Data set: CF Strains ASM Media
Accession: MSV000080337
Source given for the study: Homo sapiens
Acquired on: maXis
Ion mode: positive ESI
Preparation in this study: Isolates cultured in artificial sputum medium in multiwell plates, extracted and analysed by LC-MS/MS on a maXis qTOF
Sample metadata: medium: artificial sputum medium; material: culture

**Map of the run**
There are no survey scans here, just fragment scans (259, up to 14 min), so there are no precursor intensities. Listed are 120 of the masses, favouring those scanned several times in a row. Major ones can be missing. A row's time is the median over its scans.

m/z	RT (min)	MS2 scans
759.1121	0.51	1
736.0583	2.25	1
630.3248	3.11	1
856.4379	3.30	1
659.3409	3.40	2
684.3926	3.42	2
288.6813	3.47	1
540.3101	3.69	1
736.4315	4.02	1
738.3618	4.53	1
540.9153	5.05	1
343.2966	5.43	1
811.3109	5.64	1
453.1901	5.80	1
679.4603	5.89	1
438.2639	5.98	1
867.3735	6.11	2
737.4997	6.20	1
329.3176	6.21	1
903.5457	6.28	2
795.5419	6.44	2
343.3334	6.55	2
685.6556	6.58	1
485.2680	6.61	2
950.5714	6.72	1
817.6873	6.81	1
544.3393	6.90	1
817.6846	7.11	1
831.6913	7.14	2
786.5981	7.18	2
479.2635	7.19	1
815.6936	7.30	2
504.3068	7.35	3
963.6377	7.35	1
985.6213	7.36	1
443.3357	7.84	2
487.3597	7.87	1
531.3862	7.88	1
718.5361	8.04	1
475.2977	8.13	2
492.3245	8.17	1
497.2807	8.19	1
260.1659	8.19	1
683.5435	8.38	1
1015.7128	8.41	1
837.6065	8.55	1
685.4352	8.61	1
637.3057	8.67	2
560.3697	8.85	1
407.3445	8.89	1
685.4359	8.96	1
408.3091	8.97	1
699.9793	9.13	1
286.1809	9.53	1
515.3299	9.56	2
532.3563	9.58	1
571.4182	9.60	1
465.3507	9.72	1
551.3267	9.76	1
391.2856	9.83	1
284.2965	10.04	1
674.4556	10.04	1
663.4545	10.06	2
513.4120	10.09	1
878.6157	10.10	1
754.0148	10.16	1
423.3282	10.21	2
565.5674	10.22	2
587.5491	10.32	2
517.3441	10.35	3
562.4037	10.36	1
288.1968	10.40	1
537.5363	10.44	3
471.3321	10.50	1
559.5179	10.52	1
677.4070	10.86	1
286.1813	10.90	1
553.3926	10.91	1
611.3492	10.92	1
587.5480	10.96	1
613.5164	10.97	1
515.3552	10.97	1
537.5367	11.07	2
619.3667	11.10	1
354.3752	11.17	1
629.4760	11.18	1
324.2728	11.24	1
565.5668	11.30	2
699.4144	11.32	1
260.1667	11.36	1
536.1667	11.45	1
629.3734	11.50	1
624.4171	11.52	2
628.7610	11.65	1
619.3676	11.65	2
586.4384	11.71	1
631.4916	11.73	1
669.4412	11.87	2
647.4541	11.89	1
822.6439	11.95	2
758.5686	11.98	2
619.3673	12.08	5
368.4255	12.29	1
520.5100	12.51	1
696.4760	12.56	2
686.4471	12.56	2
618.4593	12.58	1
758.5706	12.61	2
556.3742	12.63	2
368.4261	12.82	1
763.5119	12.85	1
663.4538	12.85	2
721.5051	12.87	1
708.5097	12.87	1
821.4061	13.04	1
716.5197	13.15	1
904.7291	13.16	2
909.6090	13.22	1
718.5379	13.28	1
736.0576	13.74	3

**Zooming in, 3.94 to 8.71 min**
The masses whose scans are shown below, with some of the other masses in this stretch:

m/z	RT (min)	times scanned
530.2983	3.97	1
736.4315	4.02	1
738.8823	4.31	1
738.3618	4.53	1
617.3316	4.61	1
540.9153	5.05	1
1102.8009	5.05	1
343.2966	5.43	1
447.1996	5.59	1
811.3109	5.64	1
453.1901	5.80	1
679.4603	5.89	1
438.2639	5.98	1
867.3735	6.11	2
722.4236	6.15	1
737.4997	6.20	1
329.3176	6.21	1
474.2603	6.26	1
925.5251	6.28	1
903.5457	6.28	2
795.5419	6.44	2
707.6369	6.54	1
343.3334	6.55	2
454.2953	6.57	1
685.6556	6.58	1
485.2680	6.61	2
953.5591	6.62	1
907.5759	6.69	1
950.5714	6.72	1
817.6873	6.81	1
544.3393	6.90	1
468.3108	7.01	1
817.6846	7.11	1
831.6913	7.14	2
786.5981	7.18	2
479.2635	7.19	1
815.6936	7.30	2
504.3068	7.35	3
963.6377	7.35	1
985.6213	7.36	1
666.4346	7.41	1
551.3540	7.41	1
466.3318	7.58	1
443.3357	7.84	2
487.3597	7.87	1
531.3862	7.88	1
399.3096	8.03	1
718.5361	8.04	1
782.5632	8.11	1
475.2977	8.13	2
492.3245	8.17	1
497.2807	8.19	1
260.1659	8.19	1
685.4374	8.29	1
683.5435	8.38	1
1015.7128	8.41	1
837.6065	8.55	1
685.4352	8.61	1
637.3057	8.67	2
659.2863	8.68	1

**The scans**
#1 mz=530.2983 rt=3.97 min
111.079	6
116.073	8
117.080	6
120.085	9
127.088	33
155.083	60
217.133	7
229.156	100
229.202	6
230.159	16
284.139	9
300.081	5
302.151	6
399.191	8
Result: Tentative composition C27H40N5O6+. Estimated probability 0.84.
Candidates for C27H39N5O6 [M+H]+, with the chance of each: 14% CCC(C)C(NC(=O)C1CCCN1C(=O)C(Cc1ccccc1)NC(=O)C1CCCN1C(=O)CN)C(=O)O | 7% CC(C)CC(NC(=O)C1CCCN1C(=O)C(Cc1ccccc1)NC(=O)C1CCCN1C(=O)CN)C(=O)O | 3% CC=C(NC(=O)C(C)N)C(=O)NC(Cc1ccccc1)C(=O)N1CCCC1C(=O)NC(CC(C)C)C(=O)O (in silico) | 76% something else
Peak formulas, by exact mass: 399.191: C22H27N2O5+ | 302.151: C16H20N3O3+ | 284.139: C16H18N3O2+ | 229.202: C11H25N4O+ | 229.156: C11H21N2O3+ | 217.133: C13H17N2O+ | 155.083: C7H11N2O2+ | 127.088: C6H11N2O+

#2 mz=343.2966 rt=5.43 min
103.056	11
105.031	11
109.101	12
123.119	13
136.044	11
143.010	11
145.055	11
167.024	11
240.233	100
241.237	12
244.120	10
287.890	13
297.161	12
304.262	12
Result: Composition C19H39N2O3+; not identified further. Much of the strong signal is not assigned to this ion.

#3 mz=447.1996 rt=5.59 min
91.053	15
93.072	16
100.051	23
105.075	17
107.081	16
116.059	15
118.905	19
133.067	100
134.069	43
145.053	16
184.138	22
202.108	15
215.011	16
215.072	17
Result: By mass alone: 107.081 C3H11N2O2+.

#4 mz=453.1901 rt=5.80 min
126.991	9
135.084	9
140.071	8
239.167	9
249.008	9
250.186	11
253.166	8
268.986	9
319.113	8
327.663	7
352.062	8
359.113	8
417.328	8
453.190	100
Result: Tentative composition C24H30NaO7+. Another ion of the same compound would help confirm this.

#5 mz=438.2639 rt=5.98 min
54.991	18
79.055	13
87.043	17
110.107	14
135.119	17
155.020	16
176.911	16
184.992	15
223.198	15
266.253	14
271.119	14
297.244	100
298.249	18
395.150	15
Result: Fragments are those of a lysophosphatidylethanolamine. Mass fits LPE 15:1, C20H40NO7P, as [M+H]+.
Peak formulas, by exact mass: 297.244: C18H33O3+ | 87.043: C4H7O2+ | 79.055: C6H7+

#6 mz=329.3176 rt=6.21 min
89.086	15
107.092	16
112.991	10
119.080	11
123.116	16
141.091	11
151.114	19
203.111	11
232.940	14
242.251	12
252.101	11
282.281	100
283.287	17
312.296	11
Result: By mass alone: 119.080 C4H11N2O2+. Ranked ion formulas (unconfirmed): C19H41N2O2+, score 0.09.

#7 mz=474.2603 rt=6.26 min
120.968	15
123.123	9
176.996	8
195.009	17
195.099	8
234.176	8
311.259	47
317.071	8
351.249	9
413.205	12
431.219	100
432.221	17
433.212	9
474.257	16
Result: A weak lead: LPE 16:1, C21H42NO7P, [M+Na]+. Estimated probability 0.51.
Peak formulas, by exact mass: 474.257: precursor | 431.219: C19H37NaO7P+ | 413.205: C19H35NaO6P+ | 351.249: C19H36NaO4+ | 311.259: C19H35O3+ | 195.099: C9H16NaO3+ | 120.968: C2H2O4P+

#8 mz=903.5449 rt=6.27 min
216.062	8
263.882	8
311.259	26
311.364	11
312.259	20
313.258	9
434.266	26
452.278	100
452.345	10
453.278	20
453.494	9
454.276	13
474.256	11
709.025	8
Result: Appears at about the same time as scan 7, and together they fit one molecule, C21H42NO7P, as [M+Na]+ there and [2M+H]+ here. The ion is then C42H85N2O14P2+.
Peak formulas, by exact mass: 216.062: C5H15NO6P+

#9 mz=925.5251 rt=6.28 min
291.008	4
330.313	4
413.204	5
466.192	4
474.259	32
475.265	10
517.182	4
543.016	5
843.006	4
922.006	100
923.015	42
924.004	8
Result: Elutes with scan 7, and together they fit one molecule, C21H42NO7P, as [M+Na]+ there and [2M+Na]+ here. The ion is then C42H84N2NaO14P2+.

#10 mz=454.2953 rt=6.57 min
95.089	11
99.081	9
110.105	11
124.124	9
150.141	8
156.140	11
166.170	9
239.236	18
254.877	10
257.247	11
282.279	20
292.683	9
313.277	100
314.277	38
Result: [M+H]+ of LPE 16:0, C21H44NO7P (rule-based lipid annotation). The spectrum gives chain length, not branching or attachment site.
Peak formulas, by exact mass: 282.279: C18H36NO+ | 257.247: C16H33O2+ | 239.236: C16H31O+ | 99.081: C6H11O+

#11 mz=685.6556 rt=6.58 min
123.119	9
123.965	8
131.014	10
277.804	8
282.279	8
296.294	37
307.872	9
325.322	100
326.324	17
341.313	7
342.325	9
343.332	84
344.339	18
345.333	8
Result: Possibly a dimer of the ion at 343.332. Ranked ion formulas (unconfirmed): C45H85N2O2+, score 0.08.

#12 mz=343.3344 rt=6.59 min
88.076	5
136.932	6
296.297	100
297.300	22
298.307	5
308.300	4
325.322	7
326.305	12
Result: Tentative composition C20H43N2O2+. Estimated probability 0.60.
Peak formulas, by exact mass: 326.305: C20H40NO2+ | 325.322: C20H41N2O+ | 296.297: C19H38NO+ | 88.076: C4H10NO+

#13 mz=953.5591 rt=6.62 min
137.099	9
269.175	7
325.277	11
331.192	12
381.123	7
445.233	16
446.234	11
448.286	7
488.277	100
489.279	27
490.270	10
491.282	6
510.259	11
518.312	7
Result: Tentative composition C44H88N2NaO14P2+. Another ion of the same compound would help confirm this. Estimated probability 0.63.

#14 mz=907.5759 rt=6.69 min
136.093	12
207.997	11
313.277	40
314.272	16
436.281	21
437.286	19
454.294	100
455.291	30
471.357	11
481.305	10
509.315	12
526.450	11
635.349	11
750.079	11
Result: Tentative composition C42H89N2O14P2+. Estimated probability 0.58.

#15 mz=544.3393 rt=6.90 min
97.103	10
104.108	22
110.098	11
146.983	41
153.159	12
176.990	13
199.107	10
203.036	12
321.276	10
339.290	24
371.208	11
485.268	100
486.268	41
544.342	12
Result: Likely the lipid LPC 20:4 (C28H50NO7P, [M+H]+). Estimated probability 0.75.
Peak formulas, by exact mass: 544.342: precursor | 485.268: C25H42O7P+ | 339.290: C21H39O3+ | 146.983: C4H4O4P+ | 104.108: C5H14NO+

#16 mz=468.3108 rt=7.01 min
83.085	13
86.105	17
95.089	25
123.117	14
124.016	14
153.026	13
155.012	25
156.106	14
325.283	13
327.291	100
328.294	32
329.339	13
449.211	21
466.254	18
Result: Level 3: LPE 17:0 | C22H46NO7P | [M+H]+. The spectrum gives chain length, not branching or attachment site.
Peak formulas, by exact mass: 329.339: C21H45O2+ | 327.291: C20H39O3+ | 124.016: C2H7NO3P+ | 123.117: C9H15+ | 83.085: C6H11+

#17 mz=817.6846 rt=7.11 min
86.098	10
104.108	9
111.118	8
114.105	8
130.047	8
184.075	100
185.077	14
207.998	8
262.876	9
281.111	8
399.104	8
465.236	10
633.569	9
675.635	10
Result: Tentative composition C46H94N2O7P+. A better scan would help confirm this. Estimated probability 0.72.
Peak formulas, by exact mass: 104.108: C5H14NO+

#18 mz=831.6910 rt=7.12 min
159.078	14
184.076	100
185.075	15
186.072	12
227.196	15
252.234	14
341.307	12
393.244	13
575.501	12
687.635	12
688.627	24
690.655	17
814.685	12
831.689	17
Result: Tentative composition C47H96N2O7P+.
Peak formulas, by exact mass: 831.689: precursor | 690.655: C41H89NO4P+ | 688.627: C44H82NO4+ | 252.234: C16H30NO+ | 184.076: C12H10NO+ | 159.078: C6H11N2O3+

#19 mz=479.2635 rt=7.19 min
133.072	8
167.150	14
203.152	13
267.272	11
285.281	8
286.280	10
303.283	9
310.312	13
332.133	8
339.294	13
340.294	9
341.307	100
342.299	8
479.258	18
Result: Tentative composition C24H40NaO8+. The call may need more than this one scan. Much of the strong signal is not assigned to this ion.

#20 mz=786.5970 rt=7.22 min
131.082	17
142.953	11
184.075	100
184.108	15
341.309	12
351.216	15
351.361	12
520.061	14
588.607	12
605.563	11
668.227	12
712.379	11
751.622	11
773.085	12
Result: Lipid: PC 36:2 (C44H84NO8P, [M+H]+).
Peak formulas, by exact mass: 588.607: C40H78NO+ | 351.361: C24H47O+ | 351.216: C20H31O5+ | 184.075: C12H10NO+ | 142.953: C4O4P+

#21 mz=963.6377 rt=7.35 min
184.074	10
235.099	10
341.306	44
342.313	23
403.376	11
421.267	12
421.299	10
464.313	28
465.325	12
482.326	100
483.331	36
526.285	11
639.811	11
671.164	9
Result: Tentative composition C46H97N2O14P2+. A better scan would help confirm this. Estimated probability 0.88.
Peak formulas, by exact mass: 403.376: C24H51O4+

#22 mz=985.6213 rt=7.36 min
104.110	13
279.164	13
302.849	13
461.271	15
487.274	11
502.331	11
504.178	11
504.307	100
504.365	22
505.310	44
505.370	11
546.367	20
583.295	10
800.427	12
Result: Likely the lipid LPE 18:0 (C23H48NO7P, [2M+Na]+). Another ion of the same compound would help confirm this. Estimated probability 0.76.

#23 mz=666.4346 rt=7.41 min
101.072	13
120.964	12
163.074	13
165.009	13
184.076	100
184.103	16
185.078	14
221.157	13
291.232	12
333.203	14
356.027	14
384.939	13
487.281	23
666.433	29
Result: Tentative composition C33H65NO10P+.

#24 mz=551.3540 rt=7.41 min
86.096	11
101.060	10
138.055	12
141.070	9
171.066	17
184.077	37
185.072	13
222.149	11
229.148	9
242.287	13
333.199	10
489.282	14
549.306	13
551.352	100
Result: By mass alone: 141.070 C11H9+, 86.096 C5H12N+. Often a marker: 86.096 (leucine or isoleucine immonium); isomers are possible.

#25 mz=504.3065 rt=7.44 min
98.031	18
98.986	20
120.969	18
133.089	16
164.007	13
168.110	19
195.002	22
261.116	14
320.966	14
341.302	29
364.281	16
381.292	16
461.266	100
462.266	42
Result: Elutes with scan 22, and together they fit one molecule, C23H48NO7P, as [2M+Na]+ there and [M+Na]+ here. Likely the lipid LPE 18:0 (C23H48NO7P, [M+Na]+).

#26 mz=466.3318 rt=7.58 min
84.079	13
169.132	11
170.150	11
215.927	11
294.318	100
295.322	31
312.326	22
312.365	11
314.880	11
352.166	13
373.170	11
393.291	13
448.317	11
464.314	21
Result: Tentative composition C23H49NO6P+.

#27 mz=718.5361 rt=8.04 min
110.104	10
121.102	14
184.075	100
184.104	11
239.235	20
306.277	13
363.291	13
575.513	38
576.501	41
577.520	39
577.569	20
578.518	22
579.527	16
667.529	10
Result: Tentative composition C39H77NO8P+. Estimated probability 0.83.
Peak formulas, by exact mass: 577.520: C37H69O4+ | 576.501: C36H66NO4+ | 363.291: C23H39O3+ | 121.102: C9H13+

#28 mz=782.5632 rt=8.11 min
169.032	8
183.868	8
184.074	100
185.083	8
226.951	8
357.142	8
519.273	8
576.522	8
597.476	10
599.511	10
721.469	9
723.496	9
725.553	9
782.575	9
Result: Ion C44H81NO8P+, likely [M+H]+ of C44H80NO8P; structure open. A better scan would help confirm this. Estimated probability 0.77.
Peak formulas, by exact mass: 782.575: precursor | 725.553: C42H78O7P+ | 723.496: C41H72O8P+ | 184.074: C5H15NO4P+

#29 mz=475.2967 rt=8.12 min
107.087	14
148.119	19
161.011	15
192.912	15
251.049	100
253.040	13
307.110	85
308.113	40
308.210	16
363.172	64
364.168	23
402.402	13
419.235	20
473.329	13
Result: Ion C28H44O4P+, likely [M+H]+ of C28H43O4P; structure open.

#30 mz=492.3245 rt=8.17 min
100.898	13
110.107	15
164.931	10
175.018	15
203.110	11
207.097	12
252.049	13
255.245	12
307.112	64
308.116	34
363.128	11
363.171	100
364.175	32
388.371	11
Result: Elutes with scan 29, and the two masses fit one molecule, C28H43O4P, as [M+H]+ there and [M+NH4]+ here. So this ion is probably C28H47NO4P+.
Candidates for C28H43O4P [M+NH4]+, with the chance of each: 10% CC(C)(C)CC(C)(C)c1ccc(OP(=O)(O)Oc2ccc(C(C)(C)CC(C)(C)C)cc2)cc1 | 5% bis(4-tert-butylphenyl) 2-ethylhexyl phosphate, CCCCC(CC)COP(=O)(Oc1ccc(C(C)(C)C)cc1)Oc1ccc(C(C)(C)C)cc1 | 85% something else
Peak formulas, by exact mass: 363.171: C20H28O4P+ | 307.112: C16H20O4P+

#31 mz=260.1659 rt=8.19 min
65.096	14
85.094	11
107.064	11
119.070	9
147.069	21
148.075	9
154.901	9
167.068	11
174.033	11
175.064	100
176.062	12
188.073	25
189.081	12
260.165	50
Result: Likely 2-heptyl-3-hydroxy-4(1H)-Quinolone, CCCCCCCc1nc2ccccc2c(O)c1O (C16H21NO2, [M+H]+).

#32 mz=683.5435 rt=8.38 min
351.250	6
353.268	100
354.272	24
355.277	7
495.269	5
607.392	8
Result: Composition C38H76NaO8+; not identified further. A better scan would help confirm this. Estimated probability 0.93.

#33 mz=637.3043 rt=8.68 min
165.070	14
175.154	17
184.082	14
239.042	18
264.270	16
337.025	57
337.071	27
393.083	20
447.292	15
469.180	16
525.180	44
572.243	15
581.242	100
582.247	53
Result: Tentative composition C23H46N6NaO13+. A better scan would help confirm this. Estimated probability 0.76.
Peak formulas, by exact mass: 581.242: C19H38N6NaO13+ | 525.180: C15H30N6NaO13+ | 264.270: C18H34N+ | 175.154: C7H19N4O+ | 165.070: C13H9+

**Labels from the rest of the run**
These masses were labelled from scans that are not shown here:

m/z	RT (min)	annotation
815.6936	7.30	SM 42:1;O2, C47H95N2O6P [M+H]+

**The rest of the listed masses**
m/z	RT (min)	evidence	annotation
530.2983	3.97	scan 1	tentatively C27H40N5O6+
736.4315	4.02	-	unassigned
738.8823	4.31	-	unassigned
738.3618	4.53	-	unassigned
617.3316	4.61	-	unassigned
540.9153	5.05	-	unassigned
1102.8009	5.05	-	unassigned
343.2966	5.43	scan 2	probably C19H39N2O3+ (the spectrum may be mixed)
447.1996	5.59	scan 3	unassigned
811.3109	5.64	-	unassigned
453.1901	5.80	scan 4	tentatively C24H30NaO7+
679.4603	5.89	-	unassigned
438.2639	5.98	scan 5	LPE 15:1, C20H40NO7P [M+H]+
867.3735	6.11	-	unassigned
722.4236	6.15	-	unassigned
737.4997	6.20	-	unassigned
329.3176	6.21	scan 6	unassigned
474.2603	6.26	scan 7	tentatively LPE 16:1, C21H42NO7P [M+Na]+
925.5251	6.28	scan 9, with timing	probably [2M+Na]+ of the molecule that gives 474.2603 (tentatively LPE 16:1)
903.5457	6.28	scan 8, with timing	probably [2M+H]+ of the molecule that gives 474.2603 (tentatively LPE 16:1)
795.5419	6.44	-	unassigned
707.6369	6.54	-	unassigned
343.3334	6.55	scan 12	tentatively C20H43N2O2+
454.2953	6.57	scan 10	LPE 16:0, C21H44NO7P [M+H]+
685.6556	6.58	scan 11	unassigned
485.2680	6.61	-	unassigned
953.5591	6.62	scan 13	tentatively C44H88N2NaO14P2+
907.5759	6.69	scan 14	tentatively C42H89N2O14P2+
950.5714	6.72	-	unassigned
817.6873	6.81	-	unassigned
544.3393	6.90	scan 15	likely LPC 20:4, C28H50NO7P [M+H]+
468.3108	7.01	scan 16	LPE 17:0, C22H46NO7P [M+H]+
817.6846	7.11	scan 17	tentatively C46H94N2O7P+
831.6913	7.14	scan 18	tentatively C47H96N2O7P+
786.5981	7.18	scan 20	PC 36:2, C44H84NO8P [M+H]+
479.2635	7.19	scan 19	tentatively C24H40NaO8+ (the spectrum may be mixed)
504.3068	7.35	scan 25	likely LPE 18:0, C23H48NO7P [M+Na]+
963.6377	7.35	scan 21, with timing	probably [2M+H]+ of the molecule that gives 504.3068 (likely LPE 18:0)
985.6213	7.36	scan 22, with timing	probably [2M+Na]+ of the molecule that gives 504.3068 (likely LPE 18:0)
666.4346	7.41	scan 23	tentatively C33H65NO10P+
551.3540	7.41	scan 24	unassigned
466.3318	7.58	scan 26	tentatively C23H49NO6P+
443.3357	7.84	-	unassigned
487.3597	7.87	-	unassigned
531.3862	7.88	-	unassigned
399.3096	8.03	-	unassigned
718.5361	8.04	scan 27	tentatively C39H77NO8P+
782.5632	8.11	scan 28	probably C44H80NO8P [M+H]+
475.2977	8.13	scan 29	probably C28H43O4P [M+H]+
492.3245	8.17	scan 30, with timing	probably [M+NH4]+ of the molecule that gives 475.2977 (C28H43O4P)
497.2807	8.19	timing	probably [M+Na]+ of the molecule that gives 475.2977 (C28H43O4P)
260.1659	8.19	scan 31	likely 2-heptyl-3-hydroxy-4(1H)-Quinolone, C16H21NO2 [M+H]+
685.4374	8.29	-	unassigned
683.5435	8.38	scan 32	probably C38H76NaO8+
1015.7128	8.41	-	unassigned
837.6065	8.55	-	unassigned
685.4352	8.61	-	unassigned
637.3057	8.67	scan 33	tentatively C23H46N6NaO13+
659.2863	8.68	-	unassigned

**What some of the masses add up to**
- At 6.26 min, 3 masses probably come from one molecule, tentatively LPE 16:1 (C21H42NO7P): 474.2603 [M+Na]+, 903.5457 [2M+H]+ and 925.5251 [2M+Na]+.
- At 7.35 min, 3 masses probably come from one molecule, likely LPE 18:0 (C23H48NO7P): 504.3068 [M+Na]+, 963.6377 [2M+H]+ and 985.6213 [2M+Na]+.
- At 8.13 min, 3 masses probably come from one molecule, C28H43O4P: 475.2977 [M+H]+, 497.2807 [M+Na]+ and 492.3245 [M+NH4]+.